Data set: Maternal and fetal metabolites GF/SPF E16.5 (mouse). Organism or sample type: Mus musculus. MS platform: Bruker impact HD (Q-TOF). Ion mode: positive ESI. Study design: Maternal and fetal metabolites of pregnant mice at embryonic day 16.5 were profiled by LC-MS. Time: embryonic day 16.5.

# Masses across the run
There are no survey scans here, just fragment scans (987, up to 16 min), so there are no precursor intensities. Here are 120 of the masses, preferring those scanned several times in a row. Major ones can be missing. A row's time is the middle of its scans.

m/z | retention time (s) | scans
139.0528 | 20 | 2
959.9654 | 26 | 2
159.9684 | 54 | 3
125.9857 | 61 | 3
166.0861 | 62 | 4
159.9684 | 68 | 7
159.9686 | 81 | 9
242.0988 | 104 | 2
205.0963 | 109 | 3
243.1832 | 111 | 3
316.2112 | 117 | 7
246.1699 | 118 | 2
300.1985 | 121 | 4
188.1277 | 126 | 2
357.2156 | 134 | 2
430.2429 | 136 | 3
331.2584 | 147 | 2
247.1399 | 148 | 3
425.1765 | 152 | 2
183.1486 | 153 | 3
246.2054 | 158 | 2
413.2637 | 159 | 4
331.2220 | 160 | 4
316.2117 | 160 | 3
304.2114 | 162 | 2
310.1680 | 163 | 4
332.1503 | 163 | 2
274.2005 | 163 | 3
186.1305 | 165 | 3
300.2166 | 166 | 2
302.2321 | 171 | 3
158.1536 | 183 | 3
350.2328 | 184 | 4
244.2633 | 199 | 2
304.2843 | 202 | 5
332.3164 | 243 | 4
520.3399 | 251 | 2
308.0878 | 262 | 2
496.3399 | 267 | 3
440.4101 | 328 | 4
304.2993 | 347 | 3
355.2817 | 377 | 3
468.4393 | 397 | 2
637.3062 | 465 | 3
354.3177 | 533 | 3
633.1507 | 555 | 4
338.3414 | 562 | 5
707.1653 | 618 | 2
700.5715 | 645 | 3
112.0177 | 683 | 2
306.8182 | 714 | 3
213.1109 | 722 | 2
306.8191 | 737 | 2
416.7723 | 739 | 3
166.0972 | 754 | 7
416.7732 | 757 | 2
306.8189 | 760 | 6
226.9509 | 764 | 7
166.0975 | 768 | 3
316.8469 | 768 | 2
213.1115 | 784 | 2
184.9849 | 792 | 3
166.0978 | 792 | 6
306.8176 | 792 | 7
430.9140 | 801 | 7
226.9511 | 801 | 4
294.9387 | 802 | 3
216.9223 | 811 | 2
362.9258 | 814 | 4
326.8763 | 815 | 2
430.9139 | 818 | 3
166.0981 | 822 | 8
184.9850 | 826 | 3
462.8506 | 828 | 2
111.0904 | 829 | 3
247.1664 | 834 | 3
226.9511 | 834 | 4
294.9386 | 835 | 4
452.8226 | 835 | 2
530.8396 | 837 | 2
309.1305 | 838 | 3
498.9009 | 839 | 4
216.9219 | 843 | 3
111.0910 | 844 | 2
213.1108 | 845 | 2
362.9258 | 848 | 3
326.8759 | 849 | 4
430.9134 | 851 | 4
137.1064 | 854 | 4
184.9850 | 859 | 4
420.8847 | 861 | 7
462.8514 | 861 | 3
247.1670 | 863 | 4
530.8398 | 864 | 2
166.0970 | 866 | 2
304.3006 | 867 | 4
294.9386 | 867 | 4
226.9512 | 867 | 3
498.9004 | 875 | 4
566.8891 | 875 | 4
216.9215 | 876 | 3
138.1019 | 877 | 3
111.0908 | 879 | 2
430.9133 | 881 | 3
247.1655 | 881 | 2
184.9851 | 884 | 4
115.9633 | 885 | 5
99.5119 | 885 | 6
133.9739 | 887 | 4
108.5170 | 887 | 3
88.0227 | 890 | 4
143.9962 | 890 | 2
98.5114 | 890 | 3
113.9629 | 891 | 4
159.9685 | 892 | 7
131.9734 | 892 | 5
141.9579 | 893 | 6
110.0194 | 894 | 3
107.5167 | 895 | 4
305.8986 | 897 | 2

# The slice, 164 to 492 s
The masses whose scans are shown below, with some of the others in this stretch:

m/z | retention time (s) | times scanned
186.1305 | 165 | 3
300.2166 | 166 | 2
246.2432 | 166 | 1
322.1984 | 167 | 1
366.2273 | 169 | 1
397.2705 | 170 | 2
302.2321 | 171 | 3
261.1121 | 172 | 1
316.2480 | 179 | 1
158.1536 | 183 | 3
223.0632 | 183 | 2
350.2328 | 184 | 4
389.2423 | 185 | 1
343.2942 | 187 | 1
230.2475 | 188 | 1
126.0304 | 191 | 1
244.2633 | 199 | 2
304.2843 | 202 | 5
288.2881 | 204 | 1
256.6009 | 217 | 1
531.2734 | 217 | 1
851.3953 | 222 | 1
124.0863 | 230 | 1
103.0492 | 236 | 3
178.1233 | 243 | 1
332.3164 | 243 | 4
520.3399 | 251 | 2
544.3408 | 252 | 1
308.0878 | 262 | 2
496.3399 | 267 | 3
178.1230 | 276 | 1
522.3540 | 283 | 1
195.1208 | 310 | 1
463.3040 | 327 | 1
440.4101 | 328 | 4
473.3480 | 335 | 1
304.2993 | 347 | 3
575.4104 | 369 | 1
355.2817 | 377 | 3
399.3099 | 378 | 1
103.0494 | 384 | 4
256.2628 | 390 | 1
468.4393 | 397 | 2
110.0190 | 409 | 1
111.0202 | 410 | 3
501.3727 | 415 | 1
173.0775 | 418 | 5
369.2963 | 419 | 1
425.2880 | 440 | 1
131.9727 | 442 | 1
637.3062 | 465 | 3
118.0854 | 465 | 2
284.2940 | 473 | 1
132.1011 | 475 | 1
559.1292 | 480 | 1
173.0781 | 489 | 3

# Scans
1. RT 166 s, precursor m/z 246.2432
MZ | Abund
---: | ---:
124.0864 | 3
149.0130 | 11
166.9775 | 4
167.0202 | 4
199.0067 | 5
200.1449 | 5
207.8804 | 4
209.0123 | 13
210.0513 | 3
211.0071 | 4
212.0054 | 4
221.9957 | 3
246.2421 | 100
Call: Ion formula probably C14H32NO2+. A better scan would help confirm this.

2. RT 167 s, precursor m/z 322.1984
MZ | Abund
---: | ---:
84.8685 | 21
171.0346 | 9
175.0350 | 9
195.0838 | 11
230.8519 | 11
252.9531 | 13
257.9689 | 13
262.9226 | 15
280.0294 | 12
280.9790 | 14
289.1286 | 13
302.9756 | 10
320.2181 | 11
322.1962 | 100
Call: Composition C16H29NNaO4+; not identified further. Another ion of the same compound would help confirm this. Some main peaks are unassigned, so the spectrum may be mixed.

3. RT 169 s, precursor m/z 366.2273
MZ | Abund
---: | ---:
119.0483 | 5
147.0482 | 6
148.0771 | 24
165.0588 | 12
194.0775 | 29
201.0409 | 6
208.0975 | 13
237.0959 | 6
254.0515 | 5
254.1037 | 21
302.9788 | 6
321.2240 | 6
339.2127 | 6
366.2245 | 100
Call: Composition C20H32NO5+; not identified further.

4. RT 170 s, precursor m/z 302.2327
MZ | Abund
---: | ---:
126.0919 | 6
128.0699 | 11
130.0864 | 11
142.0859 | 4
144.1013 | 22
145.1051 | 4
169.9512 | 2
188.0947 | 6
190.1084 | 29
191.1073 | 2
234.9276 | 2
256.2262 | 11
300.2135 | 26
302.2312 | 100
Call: C16H32NO4+; most likely C16H31NO4 as [M+H]+. No structure assigned. A better scan would help confirm this. Estimated probability 0.76.
Assigned peaks:
- 302.2312 C16H32NO4+ (precursor)
- 256.2262 C15H30NO2+ (CH2O2 lost)
- 144.1013 C7H14NO2+
- 142.0859 C7H12NO2+
- 130.0864 C6H12NO2+
- 128.0699 C6H10NO2+
- 126.0919 C7H12NO+

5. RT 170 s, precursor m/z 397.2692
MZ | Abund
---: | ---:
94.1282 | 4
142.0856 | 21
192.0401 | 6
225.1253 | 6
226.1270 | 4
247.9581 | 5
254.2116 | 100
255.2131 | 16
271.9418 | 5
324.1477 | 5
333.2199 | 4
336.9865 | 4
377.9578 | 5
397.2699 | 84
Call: Candidate ion formulas, none certain: C21H37N2O5+, score 0.08.

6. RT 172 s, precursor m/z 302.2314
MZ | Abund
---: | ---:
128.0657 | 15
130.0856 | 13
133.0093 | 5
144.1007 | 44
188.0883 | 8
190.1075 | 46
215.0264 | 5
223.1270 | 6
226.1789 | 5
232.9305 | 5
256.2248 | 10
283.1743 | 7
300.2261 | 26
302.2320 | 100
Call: C16H32NO4+; most likely C16H31NO4 as [M+H]+. No structure assigned. Estimated probability 0.81. Class: Carboxylic acids and derivatives.
Assigned peaks:
- 256.2248 C15H30NO2+ (CH2O2 lost)
- 226.1789 C13H24NO2+ (C3H8O2 lost)
- 190.1075 C8H16NO4+
- 144.1007 C7H14NO2+
- 130.0856 C6H12NO2+

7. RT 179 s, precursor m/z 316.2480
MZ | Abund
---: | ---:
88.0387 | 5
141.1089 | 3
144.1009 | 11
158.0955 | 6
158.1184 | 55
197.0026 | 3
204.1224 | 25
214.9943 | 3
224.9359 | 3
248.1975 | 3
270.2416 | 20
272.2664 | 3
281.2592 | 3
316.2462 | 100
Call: Losses from the precursor: CH2O2 to 270.2416.

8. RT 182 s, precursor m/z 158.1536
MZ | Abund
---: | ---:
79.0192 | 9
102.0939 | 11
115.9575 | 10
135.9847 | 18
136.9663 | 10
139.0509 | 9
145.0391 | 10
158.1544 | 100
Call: Ion formula probably C9H20NO+. A better scan would help confirm this.

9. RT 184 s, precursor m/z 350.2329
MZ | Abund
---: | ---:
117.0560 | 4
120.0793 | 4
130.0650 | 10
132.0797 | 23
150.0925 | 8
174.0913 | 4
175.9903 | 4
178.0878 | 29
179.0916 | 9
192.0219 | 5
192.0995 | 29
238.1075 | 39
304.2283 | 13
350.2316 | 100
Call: C20H32NO4+; most likely C20H31NO4 as [M+H]+. No structure assigned. Estimated probability 0.81.
Chance of each structure for C20H31NO4 [M+H]+:
- CC(C)(C)OC(=O)CCNC(Cc1ccccc1)C(=O)OC(C)(C)C 0.19
- something else 0.81
Assigned peaks:
- 350.2316 C20H32NO4+ (precursor)
- 304.2283 C19H30NO2+ (CH2O2 lost)
- 238.1075 C12H16NO4+
- 174.0913 C11H12NO+
- 132.0797 C9H10N+
- 130.0650 C9H8N+
- 120.0793 C8H10N+

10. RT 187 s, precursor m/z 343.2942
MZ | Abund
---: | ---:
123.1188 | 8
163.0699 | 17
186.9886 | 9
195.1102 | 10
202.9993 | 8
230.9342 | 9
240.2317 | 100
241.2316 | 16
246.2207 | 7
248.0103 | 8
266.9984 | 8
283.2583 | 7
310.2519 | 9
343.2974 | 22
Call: Ion formula probably C19H39N2O3+. Estimated probability 0.85. Class: Carboxylic acids and derivatives.
Assigned peaks:
- 343.2974 C19H39N2O3+ (precursor)
- 246.2207 C17H28N+
- 240.2317 C15H30NO+

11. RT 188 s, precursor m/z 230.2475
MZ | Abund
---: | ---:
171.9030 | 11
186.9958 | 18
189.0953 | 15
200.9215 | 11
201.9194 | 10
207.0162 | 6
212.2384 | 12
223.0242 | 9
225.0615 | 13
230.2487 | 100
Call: Ion formula probably C14H32NO+.

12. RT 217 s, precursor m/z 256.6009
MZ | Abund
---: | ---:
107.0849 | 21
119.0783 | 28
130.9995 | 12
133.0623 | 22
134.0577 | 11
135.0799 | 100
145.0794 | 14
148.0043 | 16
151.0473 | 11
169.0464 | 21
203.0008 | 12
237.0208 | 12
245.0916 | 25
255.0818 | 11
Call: No confident match or formula.

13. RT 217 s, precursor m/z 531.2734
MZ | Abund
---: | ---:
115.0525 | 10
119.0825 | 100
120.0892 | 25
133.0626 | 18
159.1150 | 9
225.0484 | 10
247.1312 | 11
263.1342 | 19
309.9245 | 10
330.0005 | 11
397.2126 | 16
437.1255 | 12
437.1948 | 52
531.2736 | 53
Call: No confident match or formula.

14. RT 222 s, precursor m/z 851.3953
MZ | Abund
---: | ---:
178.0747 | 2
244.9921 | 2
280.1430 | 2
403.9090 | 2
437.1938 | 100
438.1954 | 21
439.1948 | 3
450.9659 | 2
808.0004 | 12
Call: Ion formula probably C48H60NaO12+. Estimated probability 0.79.

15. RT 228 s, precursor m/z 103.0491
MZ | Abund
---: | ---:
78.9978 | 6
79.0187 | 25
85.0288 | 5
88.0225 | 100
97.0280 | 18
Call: No annotation.

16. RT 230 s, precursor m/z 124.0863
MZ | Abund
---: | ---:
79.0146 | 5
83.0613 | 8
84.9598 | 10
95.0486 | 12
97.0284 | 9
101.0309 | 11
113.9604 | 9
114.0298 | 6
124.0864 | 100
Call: Ion formula probably C6H10N3+.

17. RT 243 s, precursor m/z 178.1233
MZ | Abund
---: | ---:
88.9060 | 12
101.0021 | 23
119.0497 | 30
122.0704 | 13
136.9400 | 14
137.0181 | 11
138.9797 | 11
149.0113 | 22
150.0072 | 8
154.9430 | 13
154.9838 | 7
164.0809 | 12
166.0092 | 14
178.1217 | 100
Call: Losses from the precursor: C3H9N to 119.0497.

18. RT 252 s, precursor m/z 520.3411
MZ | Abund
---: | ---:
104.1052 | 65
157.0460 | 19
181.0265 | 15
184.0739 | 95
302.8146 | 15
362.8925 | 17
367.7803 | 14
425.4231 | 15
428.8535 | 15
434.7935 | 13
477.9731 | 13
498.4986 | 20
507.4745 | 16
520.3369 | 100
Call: Likely the lipid LPC 18:2 (C26H50NO7P, [M+H]+). Some main peaks are unassigned, so the spectrum may be mixed.

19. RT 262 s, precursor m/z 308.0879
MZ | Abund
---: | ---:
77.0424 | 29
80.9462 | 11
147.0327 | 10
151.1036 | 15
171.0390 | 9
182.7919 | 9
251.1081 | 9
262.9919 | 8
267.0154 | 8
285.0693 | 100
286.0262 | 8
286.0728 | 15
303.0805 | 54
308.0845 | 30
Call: Unassigned.

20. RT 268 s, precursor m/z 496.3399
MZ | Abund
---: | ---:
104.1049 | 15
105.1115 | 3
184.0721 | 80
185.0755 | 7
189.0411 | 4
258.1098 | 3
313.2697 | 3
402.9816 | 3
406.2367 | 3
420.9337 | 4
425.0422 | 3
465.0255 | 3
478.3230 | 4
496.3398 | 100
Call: Composition C24H51NO7P+; not identified further. Estimated probability 0.98. Class: Glycerophospholipids. A better scan would help confirm this.
Assigned peaks:
- 496.3398 C24H51NO7P+ (precursor)
- 184.0721 C5H15NO4P+

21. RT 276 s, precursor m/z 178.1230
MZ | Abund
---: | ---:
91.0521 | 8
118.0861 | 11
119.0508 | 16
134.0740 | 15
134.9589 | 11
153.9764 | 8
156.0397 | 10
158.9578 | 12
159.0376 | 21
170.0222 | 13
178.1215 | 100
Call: Ion formula probably C11H16NO+. A better scan would help confirm this.

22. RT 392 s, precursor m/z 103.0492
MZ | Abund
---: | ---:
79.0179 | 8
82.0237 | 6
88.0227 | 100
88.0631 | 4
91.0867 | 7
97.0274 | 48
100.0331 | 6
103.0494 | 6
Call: No annotation.

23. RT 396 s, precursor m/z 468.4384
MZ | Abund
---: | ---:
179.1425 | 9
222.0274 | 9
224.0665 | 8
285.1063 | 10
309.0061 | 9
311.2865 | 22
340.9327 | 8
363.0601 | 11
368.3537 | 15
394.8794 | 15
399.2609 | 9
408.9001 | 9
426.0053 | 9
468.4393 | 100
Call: Ion formula probably C29H58NO3+. A better scan would help confirm this.

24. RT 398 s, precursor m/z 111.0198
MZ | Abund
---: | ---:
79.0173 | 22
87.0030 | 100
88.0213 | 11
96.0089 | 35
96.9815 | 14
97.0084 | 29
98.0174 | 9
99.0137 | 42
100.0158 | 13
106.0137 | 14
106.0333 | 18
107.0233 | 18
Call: Not annotated.

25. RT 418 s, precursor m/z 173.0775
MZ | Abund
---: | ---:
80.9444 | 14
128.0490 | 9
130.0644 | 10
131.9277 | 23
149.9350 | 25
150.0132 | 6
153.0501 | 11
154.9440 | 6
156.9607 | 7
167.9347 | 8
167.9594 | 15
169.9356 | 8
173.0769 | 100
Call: Unassigned.

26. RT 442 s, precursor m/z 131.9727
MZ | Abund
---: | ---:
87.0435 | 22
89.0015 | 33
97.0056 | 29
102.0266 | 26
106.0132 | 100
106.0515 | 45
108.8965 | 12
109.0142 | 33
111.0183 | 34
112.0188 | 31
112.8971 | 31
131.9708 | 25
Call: No confident match or formula.

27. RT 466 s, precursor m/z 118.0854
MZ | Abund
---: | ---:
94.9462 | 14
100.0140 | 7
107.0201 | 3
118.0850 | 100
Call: Ion formula probably C5H12NO2+. A better scan would help confirm this.

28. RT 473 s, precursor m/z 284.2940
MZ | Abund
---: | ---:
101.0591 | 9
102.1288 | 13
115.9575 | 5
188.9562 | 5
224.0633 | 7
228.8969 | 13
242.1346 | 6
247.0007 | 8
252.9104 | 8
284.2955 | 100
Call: Ion formula probably C18H38NO+.

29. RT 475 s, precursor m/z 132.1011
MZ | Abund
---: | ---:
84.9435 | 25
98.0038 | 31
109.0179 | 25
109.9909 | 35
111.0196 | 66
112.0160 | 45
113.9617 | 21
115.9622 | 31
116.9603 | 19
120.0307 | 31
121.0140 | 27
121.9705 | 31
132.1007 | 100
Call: Ion formula probably C6H14NO2+. A better scan would help confirm this. Some main peaks are unassigned, so the spectrum may be mixed.

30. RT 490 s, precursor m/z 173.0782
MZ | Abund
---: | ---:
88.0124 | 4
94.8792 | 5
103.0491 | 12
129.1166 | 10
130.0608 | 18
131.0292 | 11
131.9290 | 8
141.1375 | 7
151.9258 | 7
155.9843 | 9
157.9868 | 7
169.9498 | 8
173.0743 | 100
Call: Not annotated.

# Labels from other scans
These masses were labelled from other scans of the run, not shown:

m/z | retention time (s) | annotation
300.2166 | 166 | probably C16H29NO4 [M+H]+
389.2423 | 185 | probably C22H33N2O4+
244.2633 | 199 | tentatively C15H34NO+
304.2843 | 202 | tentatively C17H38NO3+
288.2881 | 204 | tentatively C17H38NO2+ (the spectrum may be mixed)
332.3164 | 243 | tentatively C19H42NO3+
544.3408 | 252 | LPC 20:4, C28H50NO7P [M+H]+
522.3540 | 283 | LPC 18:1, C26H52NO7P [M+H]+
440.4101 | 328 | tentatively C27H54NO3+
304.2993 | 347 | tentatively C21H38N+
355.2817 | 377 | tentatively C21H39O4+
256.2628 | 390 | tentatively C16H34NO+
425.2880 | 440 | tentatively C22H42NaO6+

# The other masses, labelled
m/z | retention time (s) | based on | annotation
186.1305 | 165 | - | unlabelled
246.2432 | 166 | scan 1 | tentatively C14H32NO2+
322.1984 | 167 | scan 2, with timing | probably [M+Na]+ of the molecule that gives 300.2166 (C16H29NO4)
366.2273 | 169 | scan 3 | probably C20H32NO5+
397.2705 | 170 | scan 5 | unlabelled
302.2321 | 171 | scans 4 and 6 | probably C16H31NO4 [M+H]+
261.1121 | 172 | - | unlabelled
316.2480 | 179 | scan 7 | unlabelled
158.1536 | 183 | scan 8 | tentatively C9H20NO+
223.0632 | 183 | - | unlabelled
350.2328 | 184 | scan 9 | probably C20H31NO4 [M+H]+
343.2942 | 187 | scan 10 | tentatively C19H39N2O3+
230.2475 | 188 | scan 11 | tentatively C14H32NO+
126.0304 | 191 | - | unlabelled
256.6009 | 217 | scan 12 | unlabelled
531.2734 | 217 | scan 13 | unlabelled
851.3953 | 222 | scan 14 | tentatively C48H60NaO12+
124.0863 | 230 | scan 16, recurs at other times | tentatively C6H10N3+ (perhaps background, or a peak's tail)
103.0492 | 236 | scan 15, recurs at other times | unlabelled (perhaps background, or a peak's tail)
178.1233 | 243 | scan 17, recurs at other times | unlabelled (perhaps background, or a peak's tail)
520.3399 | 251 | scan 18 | likely LPC 18:2, C26H50NO7P [M+H]+ (the spectrum may be mixed)
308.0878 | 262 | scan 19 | unlabelled
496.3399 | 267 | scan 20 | probably C24H51NO7P+
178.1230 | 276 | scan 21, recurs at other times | tentatively C11H16NO+ (perhaps background, or a peak's tail)
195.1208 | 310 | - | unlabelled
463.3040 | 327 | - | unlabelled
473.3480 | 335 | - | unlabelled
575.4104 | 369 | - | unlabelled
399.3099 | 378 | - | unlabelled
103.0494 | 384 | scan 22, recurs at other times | unlabelled (perhaps background, or a peak's tail)
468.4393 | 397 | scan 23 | tentatively C29H58NO3+
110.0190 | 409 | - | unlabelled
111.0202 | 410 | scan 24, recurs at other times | unlabelled (perhaps background, or a peak's tail)
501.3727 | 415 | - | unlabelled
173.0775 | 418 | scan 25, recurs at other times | unlabelled (perhaps background, or a peak's tail)
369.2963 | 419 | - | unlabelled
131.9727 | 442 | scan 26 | unlabelled
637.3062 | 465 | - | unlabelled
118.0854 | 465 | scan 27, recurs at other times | tentatively C5H12NO2+ (perhaps background, or a peak's tail)
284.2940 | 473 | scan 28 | tentatively C18H38NO+
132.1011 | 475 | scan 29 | tentatively C6H14NO2+ (the spectrum may be mixed)
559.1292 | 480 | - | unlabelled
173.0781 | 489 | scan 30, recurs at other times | unlabelled (perhaps background, or a peak's tail)

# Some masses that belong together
- At 166 s, 2 masses probably come from one molecule, C16H29NO4: 300.2166 [M+H]+ and 322.1984 [M+Na]+.